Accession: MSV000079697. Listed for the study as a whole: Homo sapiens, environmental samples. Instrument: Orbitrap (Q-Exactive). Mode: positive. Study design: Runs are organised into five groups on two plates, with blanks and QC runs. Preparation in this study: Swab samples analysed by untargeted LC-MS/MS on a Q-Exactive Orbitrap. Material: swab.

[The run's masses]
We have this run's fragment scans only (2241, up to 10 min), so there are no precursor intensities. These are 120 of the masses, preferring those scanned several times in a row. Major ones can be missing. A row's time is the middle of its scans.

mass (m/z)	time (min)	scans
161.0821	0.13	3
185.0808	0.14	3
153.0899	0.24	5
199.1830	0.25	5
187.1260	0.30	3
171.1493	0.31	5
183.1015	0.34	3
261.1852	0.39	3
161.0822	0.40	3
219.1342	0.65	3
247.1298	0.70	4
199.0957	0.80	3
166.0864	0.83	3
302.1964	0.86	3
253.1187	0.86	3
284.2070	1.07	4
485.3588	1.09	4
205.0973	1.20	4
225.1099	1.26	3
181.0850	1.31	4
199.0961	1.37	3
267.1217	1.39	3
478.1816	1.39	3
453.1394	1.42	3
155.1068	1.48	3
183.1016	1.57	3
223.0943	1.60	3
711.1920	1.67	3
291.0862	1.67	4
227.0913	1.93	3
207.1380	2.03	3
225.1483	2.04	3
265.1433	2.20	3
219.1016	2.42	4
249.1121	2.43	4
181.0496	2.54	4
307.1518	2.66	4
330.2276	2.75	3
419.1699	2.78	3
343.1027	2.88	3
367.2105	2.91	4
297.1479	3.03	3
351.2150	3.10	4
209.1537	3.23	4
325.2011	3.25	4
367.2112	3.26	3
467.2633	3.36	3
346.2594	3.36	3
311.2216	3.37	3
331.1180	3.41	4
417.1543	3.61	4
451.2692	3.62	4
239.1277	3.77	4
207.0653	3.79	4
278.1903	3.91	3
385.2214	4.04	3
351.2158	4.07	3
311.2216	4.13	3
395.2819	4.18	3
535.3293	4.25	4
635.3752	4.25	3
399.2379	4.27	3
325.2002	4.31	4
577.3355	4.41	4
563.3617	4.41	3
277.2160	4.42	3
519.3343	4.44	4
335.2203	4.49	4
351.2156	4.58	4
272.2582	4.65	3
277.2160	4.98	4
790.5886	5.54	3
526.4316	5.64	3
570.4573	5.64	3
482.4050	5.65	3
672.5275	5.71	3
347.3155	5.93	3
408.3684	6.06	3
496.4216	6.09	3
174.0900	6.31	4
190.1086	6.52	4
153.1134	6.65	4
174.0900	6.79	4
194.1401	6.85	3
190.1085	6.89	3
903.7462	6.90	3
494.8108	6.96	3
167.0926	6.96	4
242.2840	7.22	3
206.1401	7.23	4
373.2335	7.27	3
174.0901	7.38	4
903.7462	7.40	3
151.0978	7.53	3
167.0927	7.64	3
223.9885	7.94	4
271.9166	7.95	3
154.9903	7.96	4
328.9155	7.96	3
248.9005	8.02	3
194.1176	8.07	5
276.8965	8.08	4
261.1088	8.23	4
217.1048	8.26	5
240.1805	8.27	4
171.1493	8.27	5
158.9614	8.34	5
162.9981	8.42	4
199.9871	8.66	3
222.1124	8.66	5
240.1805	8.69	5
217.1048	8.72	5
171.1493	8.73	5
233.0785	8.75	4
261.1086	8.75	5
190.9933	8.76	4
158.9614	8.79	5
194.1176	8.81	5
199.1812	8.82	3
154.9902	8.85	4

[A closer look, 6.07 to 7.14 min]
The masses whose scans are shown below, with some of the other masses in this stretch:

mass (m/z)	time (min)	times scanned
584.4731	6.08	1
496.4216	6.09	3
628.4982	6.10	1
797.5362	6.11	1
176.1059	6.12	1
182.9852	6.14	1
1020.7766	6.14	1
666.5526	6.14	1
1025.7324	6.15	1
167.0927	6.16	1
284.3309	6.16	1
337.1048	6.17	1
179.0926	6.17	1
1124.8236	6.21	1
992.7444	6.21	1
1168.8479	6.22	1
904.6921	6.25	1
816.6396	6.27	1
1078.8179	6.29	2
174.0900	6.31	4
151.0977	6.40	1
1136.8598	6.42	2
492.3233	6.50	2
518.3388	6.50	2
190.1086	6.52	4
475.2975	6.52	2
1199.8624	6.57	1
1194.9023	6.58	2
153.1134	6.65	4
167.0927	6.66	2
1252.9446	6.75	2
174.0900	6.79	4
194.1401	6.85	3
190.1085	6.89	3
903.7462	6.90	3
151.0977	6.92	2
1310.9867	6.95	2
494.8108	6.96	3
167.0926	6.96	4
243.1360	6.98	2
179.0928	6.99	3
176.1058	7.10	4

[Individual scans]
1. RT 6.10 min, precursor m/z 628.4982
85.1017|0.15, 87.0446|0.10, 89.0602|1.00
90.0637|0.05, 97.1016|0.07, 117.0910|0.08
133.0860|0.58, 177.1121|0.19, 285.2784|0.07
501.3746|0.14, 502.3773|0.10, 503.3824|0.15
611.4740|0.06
Tentatively CCCCCCCCCCCCCCOCCOCCOCCOCCOCCOCCOCCOCCOCCO or a related isomer (C32H66O10, [M+NH4]+).
Fragment ions:
  85.1017: C6H13+
  87.0446: C4H7O2+
  89.0602: C4H9O2+
  97.1016: C7H13+
  117.0910: C6H13O2+
  133.0860: C6H13O3+
  177.1121: C8H17O4+
  285.2784: C18H37O2+
  611.4740: C32H67O10+ loss of NH3

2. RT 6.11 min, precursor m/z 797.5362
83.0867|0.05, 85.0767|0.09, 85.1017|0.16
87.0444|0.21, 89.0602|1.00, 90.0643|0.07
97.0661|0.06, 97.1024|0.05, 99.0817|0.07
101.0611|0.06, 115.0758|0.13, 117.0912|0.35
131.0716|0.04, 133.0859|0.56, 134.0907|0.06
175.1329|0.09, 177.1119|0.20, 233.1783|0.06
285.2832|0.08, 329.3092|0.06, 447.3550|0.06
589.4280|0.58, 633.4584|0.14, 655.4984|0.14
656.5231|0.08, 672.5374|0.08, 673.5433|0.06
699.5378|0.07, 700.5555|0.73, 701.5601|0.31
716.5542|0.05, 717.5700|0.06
Low-mass fragments fit 133.0859 C6H13O3+, 117.0912 C6H13O2+, 115.0758 C6H11O2+, 89.0602 C4H9O2+, 87.0444 C4H7O2+, 85.1017 C6H13+, 85.0767 C4H9N2+. Formula: undetermined. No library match.

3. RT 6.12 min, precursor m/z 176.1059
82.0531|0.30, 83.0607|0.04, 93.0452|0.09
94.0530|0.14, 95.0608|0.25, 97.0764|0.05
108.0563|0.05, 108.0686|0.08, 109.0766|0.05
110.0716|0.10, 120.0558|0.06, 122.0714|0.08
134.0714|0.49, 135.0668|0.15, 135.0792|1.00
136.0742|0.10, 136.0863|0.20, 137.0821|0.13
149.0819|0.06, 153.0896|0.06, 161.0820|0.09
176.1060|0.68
Low-mass fragments fit 137.0821 C6H9N4+, 136.0863 C7H10N3+, 134.0714 C7H8N3+, 122.0714 C6H8N3+, 120.0558 C6H6N3+, 110.0716 C5H8N3+. Formula: undetermined. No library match.

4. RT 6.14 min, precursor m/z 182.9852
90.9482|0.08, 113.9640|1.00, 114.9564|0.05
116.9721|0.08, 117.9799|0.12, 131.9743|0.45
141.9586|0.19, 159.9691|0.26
Reads as inorganic or metal-containing ion.

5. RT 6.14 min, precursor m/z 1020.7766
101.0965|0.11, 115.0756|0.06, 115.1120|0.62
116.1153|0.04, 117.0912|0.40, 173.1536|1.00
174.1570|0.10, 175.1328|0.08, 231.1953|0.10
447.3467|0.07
Best ion formula, uncertain: C52H110NO17+.
Chance of each structure for C52H106O17 [M+NH4]+:
  CCCCOCC(C)OCC(C)OCC(C)OCC(C)OCC(C)OCC(C)OCC(C)OCC(C)OCC(C)OCC(C)OCC(C)OCC(C)OCC(C)OCC(C)OCC(C)OCC(C)O (48%)
  none of these (52%)
Fragment ions:
  101.0965: C6H13O+
  115.0756: C6H11O2+
  115.1120: C7H15O+
  117.0912: C6H13O2+
  173.1536: C10H21O2+
  175.1328: C9H19O3+
  231.1953: C13H27O3+
  447.3467: C28H47O4+

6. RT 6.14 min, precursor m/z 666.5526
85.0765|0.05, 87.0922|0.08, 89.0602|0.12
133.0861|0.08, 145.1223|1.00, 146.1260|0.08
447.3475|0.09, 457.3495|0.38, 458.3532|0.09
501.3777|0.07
Low-mass fragments fit 145.1223 C8H17O2+, 133.0861 C6H13O3+, 89.0602 C4H9O2+, 87.0922 C4H11N2+, 85.0765 C4H9N2+. Formula: undetermined. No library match.

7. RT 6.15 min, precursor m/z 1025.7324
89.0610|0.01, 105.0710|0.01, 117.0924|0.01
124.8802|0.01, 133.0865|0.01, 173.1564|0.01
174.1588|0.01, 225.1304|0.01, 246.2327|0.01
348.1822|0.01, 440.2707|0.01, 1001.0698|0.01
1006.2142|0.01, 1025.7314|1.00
Best ion formula, uncertain: C52H106NaO17+. This ion alone may not settle the call.

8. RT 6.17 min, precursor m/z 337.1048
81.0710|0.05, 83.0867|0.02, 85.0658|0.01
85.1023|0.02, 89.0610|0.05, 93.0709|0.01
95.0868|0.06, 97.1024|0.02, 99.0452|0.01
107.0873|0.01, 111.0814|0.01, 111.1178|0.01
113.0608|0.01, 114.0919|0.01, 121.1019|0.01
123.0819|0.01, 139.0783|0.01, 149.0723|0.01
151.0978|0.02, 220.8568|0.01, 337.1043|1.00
Best ion formula, uncertain: C18H18NaO5+.

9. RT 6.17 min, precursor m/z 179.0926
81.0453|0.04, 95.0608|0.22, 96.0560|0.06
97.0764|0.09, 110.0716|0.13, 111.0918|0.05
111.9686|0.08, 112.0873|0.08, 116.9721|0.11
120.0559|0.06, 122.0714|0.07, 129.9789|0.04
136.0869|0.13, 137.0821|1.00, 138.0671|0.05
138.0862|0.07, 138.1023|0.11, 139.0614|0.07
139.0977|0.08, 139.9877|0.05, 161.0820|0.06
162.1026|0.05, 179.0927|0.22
C8H11N4O+; most likely C8H10N4O as [M+H]+. No structure assigned.
Fragment ions:
  81.0453: C4H5N2+ loss of C4H6N2O
  95.0608: C5H7N2+ loss of C3H4N2O
  96.0560: C4H6N3+ loss of C4H5NO
  97.0764: C5H9N2+ loss of C3H2N2O
  110.0716: C5H8N3+ loss of C3H3NO
  111.0918: C6H11N2+ loss of C2N2O
  112.0873: C5H10N3+ loss of C3HNO
  120.0559: C6H6N3+ loss of C2H5NO
  122.0714: C6H8N3+ loss of C2H3NO
  136.0869: C7H10N3+ loss of HNCO
  137.0821: C6H9N4+ loss of C2H2O
  138.0671: C6H8N3O+ loss of C2H3N
  139.0614: C5H7N4O+ loss of C3H4
  161.0820: C8H9N4+ loss of H2O
  179.0927: C8H11N4O+ precursor

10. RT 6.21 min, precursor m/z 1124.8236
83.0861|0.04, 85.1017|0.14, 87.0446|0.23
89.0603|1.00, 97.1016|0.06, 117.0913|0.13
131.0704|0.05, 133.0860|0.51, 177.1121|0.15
Tentatively CCCCCCCCCCCCCCCCCCOCCOCCOCCOCCOCCOCCOCCOCCOCCOCCOCCOCCOCCOCCOCCOCCOCCOCCOCCO or a related isomer (C56H114O20, [M+NH4]+).
Chance of each structure for C56H114O20 [M+NH4]+:
  CCCCCCCCCCCCCCCCCCOCCOCCOCCOCCOCCOCCOCCOCCOCCOCCOCCOCCOCCOCCOCCOCCOCCOCCOCCO (41%)
  none of these (59%)
Fragment ions:
  83.0861: C6H11+
  85.1017: C6H13+
  87.0446: C4H7O2+
  89.0603: C4H9O2+
  97.1016: C7H13+
  117.0913: C6H13O2+
  131.0704: C6H11O3+
  133.0860: C6H13O3+
  177.1121: C8H17O4+

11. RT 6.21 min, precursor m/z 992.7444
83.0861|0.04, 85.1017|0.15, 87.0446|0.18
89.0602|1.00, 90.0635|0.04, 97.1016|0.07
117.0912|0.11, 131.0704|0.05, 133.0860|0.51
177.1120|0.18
Tentatively CCCCCCCCCCCCCCCCCCOCCOCCOCCOCCOCCOCCOCCOCCOCCOCCOCCOCCOCCOCCOCCOCCO or a related isomer (C50H102O17, [M+NH4]+).
Fragment ions:
  83.0861: C6H11+
  85.1017: C6H13+
  87.0446: C4H7O2+
  89.0602: C4H9O2+
  97.1016: C7H13+
  117.0912: C6H13O2+
  131.0704: C6H11O3+
  133.0860: C6H13O3+
  177.1120: C8H17O4+

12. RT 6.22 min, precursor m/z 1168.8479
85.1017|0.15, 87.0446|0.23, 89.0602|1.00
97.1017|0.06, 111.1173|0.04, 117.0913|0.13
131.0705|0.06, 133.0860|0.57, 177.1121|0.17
Tentatively CCCCCCCCCCCCCCCCCCOCCOCCOCCOCCOCCOCCOCCOCCOCCOCCOCCOCCOCCOCCOCCOCCOCCOCCOCCOCCO or a related isomer (C58H118O21, [M+NH4]+).
Fragment ions:
  85.1017: C6H13+
  87.0446: C4H7O2+
  89.0602: C4H9O2+
  97.1017: C7H13+
  111.1173: C8H15+
  117.0913: C6H13O2+
  131.0705: C6H11O3+
  133.0860: C6H13O3+
  177.1121: C8H17O4+

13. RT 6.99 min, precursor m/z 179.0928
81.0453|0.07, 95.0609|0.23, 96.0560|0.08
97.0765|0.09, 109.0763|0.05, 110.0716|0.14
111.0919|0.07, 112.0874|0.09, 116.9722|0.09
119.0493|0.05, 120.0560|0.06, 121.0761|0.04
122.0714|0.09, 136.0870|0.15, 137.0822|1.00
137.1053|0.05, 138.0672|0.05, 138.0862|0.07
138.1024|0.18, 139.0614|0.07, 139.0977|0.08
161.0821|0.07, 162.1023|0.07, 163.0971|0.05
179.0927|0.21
C8H11N4O+; most likely C8H10N4O as [M+H]+. No structure assigned.
Fragment ions:
  81.0453: C4H5N2+ loss of C4H6N2O
  95.0609: C5H7N2+ loss of C3H4N2O
  96.0560: C4H6N3+ loss of C4H5NO
  97.0765: C5H9N2+ loss of C3H2N2O
  109.0763: C6H9N2+ loss of C2H2N2O
  110.0716: C5H8N3+ loss of C3H3NO
  111.0919: C6H11N2+ loss of C2N2O
  112.0874: C5H10N3+ loss of C3HNO
  120.0560: C6H6N3+ loss of C2H5NO
  121.0761: C7H9N2+ loss of CH2N2O
  122.0714: C6H8N3+ loss of C2H3NO
  136.0870: C7H10N3+ loss of HNCO
  137.0822: C6H9N4+ loss of C2H2O
  138.0672: C6H8N3O+ loss of C2H3N
  139.0614: C5H7N4O+ loss of C3H4
  161.0821: C8H9N4+ loss of H2O
  179.0927: C8H11N4O+ precursor

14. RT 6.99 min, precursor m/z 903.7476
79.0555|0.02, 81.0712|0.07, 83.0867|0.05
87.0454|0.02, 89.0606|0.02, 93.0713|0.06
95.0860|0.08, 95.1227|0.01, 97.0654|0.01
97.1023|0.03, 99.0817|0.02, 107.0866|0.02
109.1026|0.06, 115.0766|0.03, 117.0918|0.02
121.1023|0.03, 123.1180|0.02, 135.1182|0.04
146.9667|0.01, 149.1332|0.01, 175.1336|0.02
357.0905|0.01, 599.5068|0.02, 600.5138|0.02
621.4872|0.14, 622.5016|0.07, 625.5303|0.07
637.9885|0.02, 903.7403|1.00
Best ion formula, uncertain: C59H99O6+. This scan alone may not settle the call.

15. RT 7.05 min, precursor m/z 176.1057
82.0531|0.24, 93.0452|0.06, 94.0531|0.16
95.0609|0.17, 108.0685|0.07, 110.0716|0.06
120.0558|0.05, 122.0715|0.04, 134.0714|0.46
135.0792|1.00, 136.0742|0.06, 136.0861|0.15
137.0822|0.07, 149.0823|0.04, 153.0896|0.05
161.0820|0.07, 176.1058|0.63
Low-mass fragments fit 137.0822 C6H9N4+, 134.0714 C7H8N3+, 110.0716 C5H8N3+. Formula: undetermined. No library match.

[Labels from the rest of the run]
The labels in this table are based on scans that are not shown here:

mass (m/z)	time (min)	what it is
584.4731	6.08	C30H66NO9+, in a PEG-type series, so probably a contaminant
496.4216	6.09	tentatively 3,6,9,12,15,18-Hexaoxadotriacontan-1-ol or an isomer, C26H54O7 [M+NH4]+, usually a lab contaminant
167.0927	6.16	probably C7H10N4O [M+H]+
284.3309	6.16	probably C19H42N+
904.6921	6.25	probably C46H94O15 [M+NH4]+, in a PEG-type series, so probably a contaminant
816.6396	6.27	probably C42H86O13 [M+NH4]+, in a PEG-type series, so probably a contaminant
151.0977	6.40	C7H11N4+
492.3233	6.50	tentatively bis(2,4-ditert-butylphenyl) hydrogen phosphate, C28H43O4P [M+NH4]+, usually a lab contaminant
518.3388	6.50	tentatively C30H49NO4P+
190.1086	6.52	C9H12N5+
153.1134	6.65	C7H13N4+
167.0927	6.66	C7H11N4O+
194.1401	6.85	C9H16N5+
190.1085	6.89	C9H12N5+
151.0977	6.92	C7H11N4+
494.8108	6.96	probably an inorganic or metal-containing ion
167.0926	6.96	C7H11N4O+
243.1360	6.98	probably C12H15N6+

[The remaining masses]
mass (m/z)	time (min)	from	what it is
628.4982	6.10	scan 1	tentatively CCCCCCCCCCCCCCOCCOCCOCCOCCOCCOCCOCCOCCOCCO or an isomer, C32H66O10 [M+NH4]+, usually a lab contaminant
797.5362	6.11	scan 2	unknown
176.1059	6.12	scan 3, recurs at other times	unknown (perhaps background, or a peak's tail)
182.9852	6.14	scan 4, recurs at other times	probably an inorganic or metal-containing ion (perhaps background, or a peak's tail)
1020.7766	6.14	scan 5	tentatively C52H110NO17+
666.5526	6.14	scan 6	unknown
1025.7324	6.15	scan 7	tentatively C52H106NaO17+
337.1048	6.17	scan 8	tentatively C18H18NaO5+
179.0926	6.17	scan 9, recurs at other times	probably C8H10N4O [M+H]+ (perhaps background, or a peak's tail)
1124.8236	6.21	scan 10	tentatively CCCCCCCCCCCCCCCCCCOCCOCCOCCOCCOCCOCCOCCOCCOCCOCCOCCOCCOCCOCCOCCOCCOCCOCCOCCO or an isomer, C56H114O20 [M+NH4]+, usually a lab contaminant
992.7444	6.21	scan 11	tentatively CCCCCCCCCCCCCCCCCCOCCOCCOCCOCCOCCOCCOCCOCCOCCOCCOCCOCCOCCOCCOCCOCCO or an isomer, C50H102O17 [M+NH4]+, usually a lab contaminant
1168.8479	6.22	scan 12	tentatively CCCCCCCCCCCCCCCCCCOCCOCCOCCOCCOCCOCCOCCOCCOCCOCCOCCOCCOCCOCCOCCOCCOCCOCCOCCOCCO or an isomer, C58H118O21 [M+NH4]+, usually a lab contaminant
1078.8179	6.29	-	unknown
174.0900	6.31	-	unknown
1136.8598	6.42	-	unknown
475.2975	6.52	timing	probably [M+H]+ of the molecule that gives 492.3233 (C28H43O4P), usually a lab contaminant
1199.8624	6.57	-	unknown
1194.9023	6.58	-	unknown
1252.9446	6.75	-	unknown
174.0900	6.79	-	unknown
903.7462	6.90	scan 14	tentatively C59H99O6+
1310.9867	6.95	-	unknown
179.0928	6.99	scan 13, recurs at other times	probably C8H10N4O [M+H]+ (perhaps background, or a peak's tail)
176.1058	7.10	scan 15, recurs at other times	unknown (perhaps background, or a peak's tail)

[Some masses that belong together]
- At 6.50 min, 2 masses probably come from one molecule, tentatively bis(2,4-ditert-butylphenyl) hydrogen phosphate (C28H43O4P), usually a lab contaminant: 492.3233 [M+NH4]+ and 475.2975 [M+H]+.